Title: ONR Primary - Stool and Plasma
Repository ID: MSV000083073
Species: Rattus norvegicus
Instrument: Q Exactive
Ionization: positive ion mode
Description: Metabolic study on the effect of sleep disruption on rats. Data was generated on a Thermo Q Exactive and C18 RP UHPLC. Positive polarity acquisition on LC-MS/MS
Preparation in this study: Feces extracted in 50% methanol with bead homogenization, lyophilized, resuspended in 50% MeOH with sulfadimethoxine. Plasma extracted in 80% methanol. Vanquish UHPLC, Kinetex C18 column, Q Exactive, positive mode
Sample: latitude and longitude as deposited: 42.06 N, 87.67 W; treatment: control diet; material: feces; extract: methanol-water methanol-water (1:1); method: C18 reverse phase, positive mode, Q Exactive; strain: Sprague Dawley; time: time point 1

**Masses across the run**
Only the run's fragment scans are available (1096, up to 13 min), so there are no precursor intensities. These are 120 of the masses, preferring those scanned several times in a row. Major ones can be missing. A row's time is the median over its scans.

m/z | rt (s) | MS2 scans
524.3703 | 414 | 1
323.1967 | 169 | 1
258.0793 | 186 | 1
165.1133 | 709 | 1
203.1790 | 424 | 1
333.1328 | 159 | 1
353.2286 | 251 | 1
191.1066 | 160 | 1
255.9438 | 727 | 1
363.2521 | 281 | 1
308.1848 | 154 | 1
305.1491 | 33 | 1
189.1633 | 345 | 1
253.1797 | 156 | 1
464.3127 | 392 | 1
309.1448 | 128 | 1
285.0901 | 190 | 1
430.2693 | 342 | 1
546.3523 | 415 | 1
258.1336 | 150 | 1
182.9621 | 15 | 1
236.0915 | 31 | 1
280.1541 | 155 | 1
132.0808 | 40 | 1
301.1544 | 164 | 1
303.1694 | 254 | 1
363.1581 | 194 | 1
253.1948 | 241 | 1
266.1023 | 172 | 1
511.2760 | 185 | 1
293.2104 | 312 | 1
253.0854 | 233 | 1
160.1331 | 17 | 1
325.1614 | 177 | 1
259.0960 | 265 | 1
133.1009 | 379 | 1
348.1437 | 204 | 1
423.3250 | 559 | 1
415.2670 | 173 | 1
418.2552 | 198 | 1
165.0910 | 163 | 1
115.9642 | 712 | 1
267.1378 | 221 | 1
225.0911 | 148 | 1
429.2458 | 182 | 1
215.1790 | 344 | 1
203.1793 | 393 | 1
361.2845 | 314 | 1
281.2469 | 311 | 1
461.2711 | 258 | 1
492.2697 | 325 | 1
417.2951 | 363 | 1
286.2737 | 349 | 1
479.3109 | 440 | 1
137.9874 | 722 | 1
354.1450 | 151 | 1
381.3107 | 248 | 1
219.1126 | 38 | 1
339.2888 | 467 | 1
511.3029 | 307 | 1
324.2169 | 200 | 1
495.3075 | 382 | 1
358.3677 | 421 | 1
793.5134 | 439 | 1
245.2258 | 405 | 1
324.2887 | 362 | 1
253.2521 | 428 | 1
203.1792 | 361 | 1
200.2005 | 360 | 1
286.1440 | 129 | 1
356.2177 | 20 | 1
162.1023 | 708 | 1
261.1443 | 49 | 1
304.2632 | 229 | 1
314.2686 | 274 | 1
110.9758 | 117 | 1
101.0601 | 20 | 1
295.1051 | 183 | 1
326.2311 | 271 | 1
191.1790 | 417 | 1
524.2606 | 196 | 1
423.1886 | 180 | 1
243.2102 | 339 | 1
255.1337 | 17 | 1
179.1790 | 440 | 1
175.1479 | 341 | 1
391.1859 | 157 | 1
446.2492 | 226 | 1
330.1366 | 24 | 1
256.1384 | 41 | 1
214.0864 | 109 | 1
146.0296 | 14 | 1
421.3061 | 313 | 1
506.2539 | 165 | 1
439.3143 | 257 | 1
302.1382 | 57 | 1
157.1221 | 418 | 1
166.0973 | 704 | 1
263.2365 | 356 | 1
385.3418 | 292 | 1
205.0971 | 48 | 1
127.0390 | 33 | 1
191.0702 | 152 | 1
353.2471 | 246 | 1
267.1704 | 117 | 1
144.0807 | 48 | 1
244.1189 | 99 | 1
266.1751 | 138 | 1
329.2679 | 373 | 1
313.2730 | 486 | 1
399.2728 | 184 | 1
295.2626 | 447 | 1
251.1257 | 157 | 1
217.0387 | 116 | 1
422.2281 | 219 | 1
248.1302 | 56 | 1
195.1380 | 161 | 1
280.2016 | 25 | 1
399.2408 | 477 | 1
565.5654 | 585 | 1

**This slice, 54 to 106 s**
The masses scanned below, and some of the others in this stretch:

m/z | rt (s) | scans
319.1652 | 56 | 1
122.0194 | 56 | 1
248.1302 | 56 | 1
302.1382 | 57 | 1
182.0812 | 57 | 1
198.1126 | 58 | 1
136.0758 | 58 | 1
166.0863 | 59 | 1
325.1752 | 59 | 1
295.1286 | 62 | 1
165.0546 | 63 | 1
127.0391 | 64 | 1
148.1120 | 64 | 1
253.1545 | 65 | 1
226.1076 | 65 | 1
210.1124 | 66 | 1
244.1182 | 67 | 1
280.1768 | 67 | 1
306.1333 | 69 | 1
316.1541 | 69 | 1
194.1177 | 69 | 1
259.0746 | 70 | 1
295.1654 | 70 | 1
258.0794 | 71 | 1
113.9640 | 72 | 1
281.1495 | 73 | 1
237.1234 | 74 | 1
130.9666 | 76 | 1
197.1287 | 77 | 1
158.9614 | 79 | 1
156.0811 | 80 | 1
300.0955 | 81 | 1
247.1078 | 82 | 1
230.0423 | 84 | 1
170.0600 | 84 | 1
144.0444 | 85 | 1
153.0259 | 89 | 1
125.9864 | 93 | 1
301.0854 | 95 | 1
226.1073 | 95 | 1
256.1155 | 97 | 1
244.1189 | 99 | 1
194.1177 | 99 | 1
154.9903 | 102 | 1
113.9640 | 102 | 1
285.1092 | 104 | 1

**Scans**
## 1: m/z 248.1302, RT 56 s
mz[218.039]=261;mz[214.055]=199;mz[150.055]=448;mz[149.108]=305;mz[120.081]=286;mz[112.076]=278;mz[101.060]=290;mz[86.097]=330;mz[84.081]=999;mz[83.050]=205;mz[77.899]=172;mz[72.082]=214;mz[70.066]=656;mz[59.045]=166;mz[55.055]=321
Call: Small ions: 112.076 C6H10NO+, 101.060 C5H9O2+, 86.097 C5H12N+, 84.081 C5H10N+, 83.050 C5H7O+, 70.066 C4H8N+.

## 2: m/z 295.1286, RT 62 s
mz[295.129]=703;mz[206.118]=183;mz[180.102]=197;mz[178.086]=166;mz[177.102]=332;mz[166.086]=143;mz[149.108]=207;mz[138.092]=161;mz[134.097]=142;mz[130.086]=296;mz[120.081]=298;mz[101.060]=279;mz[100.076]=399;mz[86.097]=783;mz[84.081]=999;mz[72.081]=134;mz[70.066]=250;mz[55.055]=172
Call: Likely formula C14H18N2O5 ([M+H]+, ion C14H19N2O5+). Confidence 0.88.
Peaks:
55.055: C4H7+
70.066: C4H8N+
72.081: C4H10N+
84.081: C5H10N+
86.097: C5H12N+
100.076: C5H10NO+
101.060: C5H9O2+
120.081: C8H10N+
130.086: C6H12NO2+
134.097: C9H12N+
138.092: C8H12NO+
149.108: C9H13N2+
166.086: C9H12NO2+
177.102: C10H13N2O+
178.086: C10H12NO2+
180.102: C10H14NO2+
206.118: C12H16NO2+ (C2H3NO3 lost)
295.129: C14H19N2O5+ (precursor)

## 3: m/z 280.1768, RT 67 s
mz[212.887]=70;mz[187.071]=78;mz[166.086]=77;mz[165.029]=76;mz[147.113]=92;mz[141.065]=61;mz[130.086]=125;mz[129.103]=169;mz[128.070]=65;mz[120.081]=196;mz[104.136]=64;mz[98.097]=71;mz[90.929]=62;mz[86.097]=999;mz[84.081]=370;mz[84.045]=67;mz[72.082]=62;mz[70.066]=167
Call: Tentative composition C13H22N5O2+. A better scan would help confirm this. Confidence 0.76.
Structure candidates for C13H21N5O2 [M+H]+, most likely first:
Etamiphylline, CCN(CC)CCn1cnc2c1c(=O)n(C)c(=O)n2C (0.10)
other (0.90)
Peaks:
70.066: C4H8N+
72.082: C4H10N+
84.045: C4H6NO+
84.081: C5H10N+
86.097: C5H12N+
98.097: C6H12N+
120.081: C8H10N+
129.103: C6H13N2O+
130.086: C6H12NO2+
147.113: C6H15N2O2+
166.086: C9H12NO2+

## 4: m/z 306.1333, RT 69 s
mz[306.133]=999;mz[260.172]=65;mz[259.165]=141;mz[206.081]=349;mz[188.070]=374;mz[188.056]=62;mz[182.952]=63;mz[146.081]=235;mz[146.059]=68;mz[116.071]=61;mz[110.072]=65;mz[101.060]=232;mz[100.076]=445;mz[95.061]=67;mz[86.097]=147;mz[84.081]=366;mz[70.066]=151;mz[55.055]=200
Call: Tentative composition C16H20NO5+. Confidence 0.70.
Peaks:
55.055: C4H7+
70.066: C4H8N+
84.081: C5H10N+
86.097: C5H12N+
100.076: C5H10NO+
101.060: C5H9O2+
116.071: C5H10NO2+
146.081: C6H12NO3+
188.056: C7H10NO5+
188.070: C11H10NO2+
206.081: C11H12NO3+
306.133: C16H20NO5+ (precursor)

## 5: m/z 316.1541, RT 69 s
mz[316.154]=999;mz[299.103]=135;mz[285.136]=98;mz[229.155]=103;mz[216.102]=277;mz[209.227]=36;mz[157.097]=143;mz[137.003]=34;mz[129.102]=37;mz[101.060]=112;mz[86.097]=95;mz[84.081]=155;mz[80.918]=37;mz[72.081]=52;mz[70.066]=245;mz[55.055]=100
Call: Ion formula C18H22NO4+; adduct and structure open. A better scan would help confirm this. Confidence 0.96.
Peaks:
55.055: C4H7+
70.066: C4H8N+
72.081: C4H10N+
84.081: C5H10N+
86.097: C5H12N+
101.060: C5H9O2+
216.102: C13H14NO2+
285.136: C17H19NO3+•
316.154: C18H22NO4+ (precursor)

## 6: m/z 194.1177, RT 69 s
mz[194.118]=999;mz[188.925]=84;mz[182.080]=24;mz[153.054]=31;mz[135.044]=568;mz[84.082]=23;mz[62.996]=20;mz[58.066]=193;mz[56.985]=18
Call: [M]+ of C11H16NO2; a weak lead is (4-carboxyphenyl)methyl-trimethylazanium, C[N+](C)(C)Cc1ccc(C(=O)O)cc1 or something close to it. Confidence 0.51.
Structure candidates for C11H16NO2 [M]+, most likely first:
(4-carboxyphenyl)methyl-trimethylazanium, C[N+](C)(C)Cc1ccc(C(=O)O)cc1 (0.38)
(3-carboxyphenyl)methyl-trimethylazanium, C[N+](C)(C)Cc1cccc(C(=O)O)c1 (0.03)
other (0.59)
Peaks:
58.066: C3H8N+
84.082: C5H10N+
135.044: C8H7O2+ (C3H9N lost)
194.118: C11H16NO2+ (precursor)

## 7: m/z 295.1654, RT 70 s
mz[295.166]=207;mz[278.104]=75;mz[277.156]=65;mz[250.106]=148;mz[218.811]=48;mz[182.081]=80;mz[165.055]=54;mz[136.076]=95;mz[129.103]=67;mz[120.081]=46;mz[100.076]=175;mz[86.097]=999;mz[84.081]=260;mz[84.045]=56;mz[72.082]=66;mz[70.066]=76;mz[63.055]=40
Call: [M+H]+ of C15H22N2O4; a weak lead is H-Leu-Tyr-OH, CC(C)CC(N)C(=O)NC(Cc1ccc(O)cc1)C(=O)O or something close to it. Confidence 0.51. Class: Carboxylic acids and derivatives.
Peaks:
70.066: C4H8N+
72.082: C4H10N+
84.045: C4H6NO+
84.081: C5H10N+
86.097: C5H12N+
100.076: C5H10NO+
120.081: C8H10N+
129.103: C6H13N2O+
136.076: C8H10NO+
165.055: C9H9O3+
182.081: C9H12NO3+
295.166: C15H23N2O4+ (precursor)

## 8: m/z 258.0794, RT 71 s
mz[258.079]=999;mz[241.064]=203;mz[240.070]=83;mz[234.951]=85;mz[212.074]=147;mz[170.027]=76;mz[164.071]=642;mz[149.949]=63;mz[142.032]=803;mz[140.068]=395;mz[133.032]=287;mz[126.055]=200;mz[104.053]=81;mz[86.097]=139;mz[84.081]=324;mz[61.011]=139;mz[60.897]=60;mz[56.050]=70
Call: Likely formula C11H15NO4S ([M+H]+, ion C11H16NO4S+). Confidence 0.83. Class: Carboxylic acids and derivatives. A better scan would help confirm this.
Peaks:
56.050: C3H6N+
61.011: C2H5S+
84.081: C5H10N+
86.097: C5H12N+
104.053: C4H10NS+
126.055: C6H8NO2+
133.032: C5H9O2S+
142.032: C6H8NOS+
164.071: C9H10NO2+ (C2H6O2S lost)
170.027: C7H8NO2S+ (C4H8O2 lost)
212.074: C10H14NO2S+ (CH2O2 lost)
240.070: C11H14NO3S+ (H2O lost)
258.079: C11H16NO4S+ (precursor)

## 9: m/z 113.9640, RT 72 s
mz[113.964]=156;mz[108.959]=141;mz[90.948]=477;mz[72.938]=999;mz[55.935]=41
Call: Probably not a sample metabolite as such: iron adduct ion, FeC2H4NO+. Confidence 0.97.

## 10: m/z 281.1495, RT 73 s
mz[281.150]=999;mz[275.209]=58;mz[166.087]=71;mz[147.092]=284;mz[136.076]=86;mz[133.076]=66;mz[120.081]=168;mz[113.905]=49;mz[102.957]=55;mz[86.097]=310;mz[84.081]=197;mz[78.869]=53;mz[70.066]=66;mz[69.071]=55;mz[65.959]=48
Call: Ion formula C14H21N2O4+; adduct and structure open. A better scan would help confirm this. Confidence 0.92.
Peaks:
69.071: C5H9+
70.066: C4H8N+
84.081: C5H10N+
86.097: C5H12N+
120.081: C8H10N+
133.076: C8H9N2+
136.076: C8H10NO+
147.092: C9H11N2+
166.087: C9H12NO2+
281.150: C14H21N2O4+ (precursor)

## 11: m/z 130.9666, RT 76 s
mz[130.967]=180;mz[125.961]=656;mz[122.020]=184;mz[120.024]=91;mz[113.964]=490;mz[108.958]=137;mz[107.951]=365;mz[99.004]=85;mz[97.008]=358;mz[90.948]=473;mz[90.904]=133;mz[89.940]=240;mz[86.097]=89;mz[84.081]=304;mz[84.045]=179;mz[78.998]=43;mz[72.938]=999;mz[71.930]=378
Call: Reads as inorganic or metal-containing ion. Confidence 0.80.

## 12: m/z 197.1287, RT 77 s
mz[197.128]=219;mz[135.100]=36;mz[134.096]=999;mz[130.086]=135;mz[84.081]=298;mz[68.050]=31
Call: Likely alpha-Amino-1H-pyrrole-1-hexanoic acid, NC(CCCCn1cccc1)C(=O)O (C10H16N2O2, [M+H]+). Confidence 0.72.
Structure candidates for C10H16N2O2 [M+H]+, most likely first:
alpha-Amino-1H-pyrrole-1-hexanoic acid, NC(CCCCn1cccc1)C(=O)O (0.72)
other (0.28)
Peaks:
84.081: C5H10N+
130.086: C6H12NO2+ (piece *CCCCC(N)C(=O)O)
134.096: C9H12N+ (CH5NO2 lost)
197.128: C10H17N2O2+ (precursor)

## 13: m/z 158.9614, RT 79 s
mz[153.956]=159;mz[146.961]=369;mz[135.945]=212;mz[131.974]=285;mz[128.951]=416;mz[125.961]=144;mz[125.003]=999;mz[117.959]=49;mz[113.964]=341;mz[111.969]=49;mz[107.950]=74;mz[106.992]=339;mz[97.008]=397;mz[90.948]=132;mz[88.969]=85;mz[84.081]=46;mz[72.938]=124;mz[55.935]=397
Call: Reads as salt cluster ion. Confidence 0.80.

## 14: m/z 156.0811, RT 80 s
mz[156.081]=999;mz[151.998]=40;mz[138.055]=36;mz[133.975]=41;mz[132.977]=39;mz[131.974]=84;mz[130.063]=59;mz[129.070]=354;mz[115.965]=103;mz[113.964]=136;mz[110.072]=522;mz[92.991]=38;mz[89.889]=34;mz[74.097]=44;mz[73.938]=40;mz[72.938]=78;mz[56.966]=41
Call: Tentative composition C11H10N+.

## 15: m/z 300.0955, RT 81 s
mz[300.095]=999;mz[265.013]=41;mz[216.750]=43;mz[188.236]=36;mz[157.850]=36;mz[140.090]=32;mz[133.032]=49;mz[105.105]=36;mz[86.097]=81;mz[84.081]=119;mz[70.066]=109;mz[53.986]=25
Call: Small ions: 86.097 C5H12N+, 84.081 C5H10N+, 70.066 C4H8N+.

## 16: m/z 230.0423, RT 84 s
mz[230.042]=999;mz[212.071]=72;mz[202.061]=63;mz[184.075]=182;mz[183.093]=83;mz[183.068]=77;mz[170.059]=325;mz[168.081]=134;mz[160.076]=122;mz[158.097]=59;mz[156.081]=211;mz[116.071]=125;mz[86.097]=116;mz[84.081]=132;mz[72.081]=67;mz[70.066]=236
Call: Small ions: 116.071 C5H10NO2+, 72.081 C4H10N+.

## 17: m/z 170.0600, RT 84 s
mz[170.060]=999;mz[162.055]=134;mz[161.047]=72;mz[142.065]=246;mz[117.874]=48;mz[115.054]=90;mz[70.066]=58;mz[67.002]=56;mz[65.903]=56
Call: Ion formula C11H8NO+; adduct and structure open.

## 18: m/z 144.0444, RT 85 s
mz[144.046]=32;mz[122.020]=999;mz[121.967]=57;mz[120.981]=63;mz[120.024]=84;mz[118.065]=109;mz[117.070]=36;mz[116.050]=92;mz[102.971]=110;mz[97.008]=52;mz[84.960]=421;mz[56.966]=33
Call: Tentative composition C9H6NO+. A better scan would help confirm this. Some main peaks are unassigned, so the spectrum may be mixed.

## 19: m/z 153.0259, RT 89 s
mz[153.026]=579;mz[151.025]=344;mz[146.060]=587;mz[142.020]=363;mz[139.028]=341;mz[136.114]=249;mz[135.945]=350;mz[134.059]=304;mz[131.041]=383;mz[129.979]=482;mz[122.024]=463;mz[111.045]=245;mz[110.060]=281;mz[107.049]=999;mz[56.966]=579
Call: Small ions: 107.049 C7H7O+.

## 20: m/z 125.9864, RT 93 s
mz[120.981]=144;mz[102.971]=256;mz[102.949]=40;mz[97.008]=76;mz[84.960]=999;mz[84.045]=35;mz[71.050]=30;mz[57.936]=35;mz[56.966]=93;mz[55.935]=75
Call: Probably not a sample metabolite as such: calcium adduct ion, CaC3H4NO2+. Confidence 0.65.

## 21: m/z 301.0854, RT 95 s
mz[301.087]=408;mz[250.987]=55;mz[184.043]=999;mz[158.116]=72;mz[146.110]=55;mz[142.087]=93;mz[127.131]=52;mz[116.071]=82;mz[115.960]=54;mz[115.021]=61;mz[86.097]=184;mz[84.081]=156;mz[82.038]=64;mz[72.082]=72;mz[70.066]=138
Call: Tentative composition C12H17N2O5S+. Confidence 0.79.
Peaks:
70.066: C4H8N+
72.082: C4H10N+
84.081: C5H10N+
86.097: C5H12N+
115.021: C5H7OS+
116.071: C5H10NO2+
142.087: C7H12NO2+
184.043: C8H10NO2S+
301.087: C12H17N2O5S+ (precursor)

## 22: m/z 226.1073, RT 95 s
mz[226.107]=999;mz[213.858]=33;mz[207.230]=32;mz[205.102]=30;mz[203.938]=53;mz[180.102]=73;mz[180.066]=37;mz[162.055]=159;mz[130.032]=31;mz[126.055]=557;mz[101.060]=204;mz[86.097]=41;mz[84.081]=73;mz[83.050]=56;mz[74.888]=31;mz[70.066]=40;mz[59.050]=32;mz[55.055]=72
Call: Likely formula C11H15NO4 ([M+H]+, ion C11H16NO4+). Confidence 0.70.
Peaks:
55.055: C4H7+
59.050: C3H7O+
70.066: C4H8N+
83.050: C5H7O+
84.081: C5H10N+
86.097: C5H12N+
101.060: C5H9O2+
126.055: C6H8NO2+
162.055: C9H8NO2+
180.066: C9H10NO3+ (C2H6O lost)
180.102: C10H14NO2+ (CH2O2 lost)
226.107: C11H16NO4+ (precursor)

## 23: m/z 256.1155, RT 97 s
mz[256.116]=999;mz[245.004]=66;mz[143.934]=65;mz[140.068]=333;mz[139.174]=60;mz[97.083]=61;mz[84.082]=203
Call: Tentative composition C10H19NNaO5+. A better scan would help confirm this. Confidence 0.80.
Peaks:
84.082: C5H10N+
140.068: C5H11NNaO2+
256.116: C10H19NNaO5+ (precursor)

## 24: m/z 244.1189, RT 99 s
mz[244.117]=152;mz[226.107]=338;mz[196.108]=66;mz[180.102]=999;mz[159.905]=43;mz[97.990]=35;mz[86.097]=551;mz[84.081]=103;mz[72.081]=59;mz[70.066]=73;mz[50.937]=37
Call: Likely formula C11H17NO5 ([M+H]+, ion C11H18NO5+). Confidence 0.78.
Peaks:
70.066: C4H8N+
72.081: C4H10N+
84.081: C5H10N+
86.097: C5H12N+
180.102: C10H14NO2+ (CH2O2 + H2O lost)
244.117: C11H18NO5+ (precursor)

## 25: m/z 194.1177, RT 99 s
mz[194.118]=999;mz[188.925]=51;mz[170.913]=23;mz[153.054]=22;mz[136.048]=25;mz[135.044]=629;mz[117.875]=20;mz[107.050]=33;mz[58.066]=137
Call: Tentatively (4-carboxyphenyl)methyl-trimethylazanium, C[N+](C)(C)Cc1ccc(C(=O)O)cc1 (C11H16NO2, [M]+). Confidence 0.57.
Structure candidates for C11H16NO2 [M]+, most likely first:
(4-carboxyphenyl)methyl-trimethylazanium, C[N+](C)(C)Cc1ccc(C(=O)O)cc1 (0.57)
(3-carboxyphenyl)methyl-trimethylazanium, C[N+](C)(C)Cc1cccc(C(=O)O)c1 (0.06)
other (0.37)
Peaks:
58.066: C3H8N+
107.050: C7H7O+ (C4H9NO lost)
135.044: C8H7O2+ (C3H9N lost)
194.118: C11H16NO2+ (precursor)

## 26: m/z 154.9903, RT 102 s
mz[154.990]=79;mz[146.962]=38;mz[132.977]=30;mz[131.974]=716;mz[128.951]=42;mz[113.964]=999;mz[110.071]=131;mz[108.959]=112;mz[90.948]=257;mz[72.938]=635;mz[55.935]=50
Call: Reads as inorganic or metal-containing ion. Confidence 0.80.

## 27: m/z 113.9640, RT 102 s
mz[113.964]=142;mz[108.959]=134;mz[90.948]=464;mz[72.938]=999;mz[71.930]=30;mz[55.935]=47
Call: Probably not a sample metabolite as such: iron adduct ion, FeC2H4NO+. Confidence 0.97.

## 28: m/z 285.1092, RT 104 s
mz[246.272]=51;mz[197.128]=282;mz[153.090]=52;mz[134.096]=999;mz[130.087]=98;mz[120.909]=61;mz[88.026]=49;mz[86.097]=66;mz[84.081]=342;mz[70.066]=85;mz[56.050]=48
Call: Small ions: 134.096 C9H12N+, 130.087 C6H12NO2+, 86.097 C5H12N+, 84.081 C5H10N+, 70.066 C4H8N+.

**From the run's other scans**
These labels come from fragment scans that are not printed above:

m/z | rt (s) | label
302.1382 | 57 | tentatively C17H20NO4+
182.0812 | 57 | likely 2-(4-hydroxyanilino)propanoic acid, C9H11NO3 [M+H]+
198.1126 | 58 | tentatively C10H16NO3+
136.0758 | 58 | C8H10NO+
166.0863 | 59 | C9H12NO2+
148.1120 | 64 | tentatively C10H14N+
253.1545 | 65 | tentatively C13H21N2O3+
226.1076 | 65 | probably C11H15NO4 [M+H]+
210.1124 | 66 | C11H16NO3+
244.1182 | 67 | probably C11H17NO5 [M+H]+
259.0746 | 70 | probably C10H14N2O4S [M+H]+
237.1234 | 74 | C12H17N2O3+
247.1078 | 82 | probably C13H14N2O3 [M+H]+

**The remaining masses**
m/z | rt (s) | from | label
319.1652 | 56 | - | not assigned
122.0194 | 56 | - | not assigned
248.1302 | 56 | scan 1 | not assigned
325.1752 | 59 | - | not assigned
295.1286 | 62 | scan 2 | probably C14H18N2O5 [M+H]+
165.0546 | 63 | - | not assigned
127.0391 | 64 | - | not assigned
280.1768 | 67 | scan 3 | tentatively C13H22N5O2+
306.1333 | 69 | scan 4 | tentatively C16H20NO5+
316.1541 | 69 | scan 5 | probably C18H22NO4+
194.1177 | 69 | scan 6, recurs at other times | tentatively (4-carboxyphenyl)methyl-trimethylazanium or an isomer, C11H16NO2 [M]+, usually a lab contaminant (perhaps background, or a peak's tail)
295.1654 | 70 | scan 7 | tentatively H-Leu-Tyr-OH or an isomer, C15H22N2O4 [M+H]+
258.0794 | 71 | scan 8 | probably C11H15NO4S [M+H]+
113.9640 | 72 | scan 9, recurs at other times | probably an iron adduct ion (perhaps background, or a peak's tail)
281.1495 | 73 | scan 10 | probably C14H21N2O4+
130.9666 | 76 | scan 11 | probably an inorganic or metal-containing ion
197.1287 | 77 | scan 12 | likely alpha-Amino-1H-pyrrole-1-hexanoic acid, C10H16N2O2 [M+H]+
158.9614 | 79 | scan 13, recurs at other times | probably a salt cluster ion (perhaps background, or a peak's tail)
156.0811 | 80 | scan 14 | tentatively C11H10N+
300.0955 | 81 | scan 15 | not assigned
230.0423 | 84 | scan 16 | not assigned
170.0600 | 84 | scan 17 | probably C11H8NO+
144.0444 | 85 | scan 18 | tentatively C9H6NO+ (the spectrum may be mixed)
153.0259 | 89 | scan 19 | not assigned
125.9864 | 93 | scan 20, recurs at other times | probably a calcium adduct ion (perhaps background, or a peak's tail)
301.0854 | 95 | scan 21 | tentatively C12H17N2O5S+
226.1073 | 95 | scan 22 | probably C11H15NO4 [M+H]+
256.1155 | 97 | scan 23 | tentatively C10H19NNaO5+
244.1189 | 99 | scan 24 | probably C11H17NO5 [M+H]+
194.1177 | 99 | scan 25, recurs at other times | tentatively (4-carboxyphenyl)methyl-trimethylazanium, C11H16NO2 [M]+, usually a lab contaminant (perhaps background, or a peak's tail)
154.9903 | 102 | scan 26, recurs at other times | probably an inorganic or metal-containing ion (perhaps background, or a peak's tail)
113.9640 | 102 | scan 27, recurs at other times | probably an iron adduct ion (perhaps background, or a peak's tail)
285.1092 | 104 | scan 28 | not assigned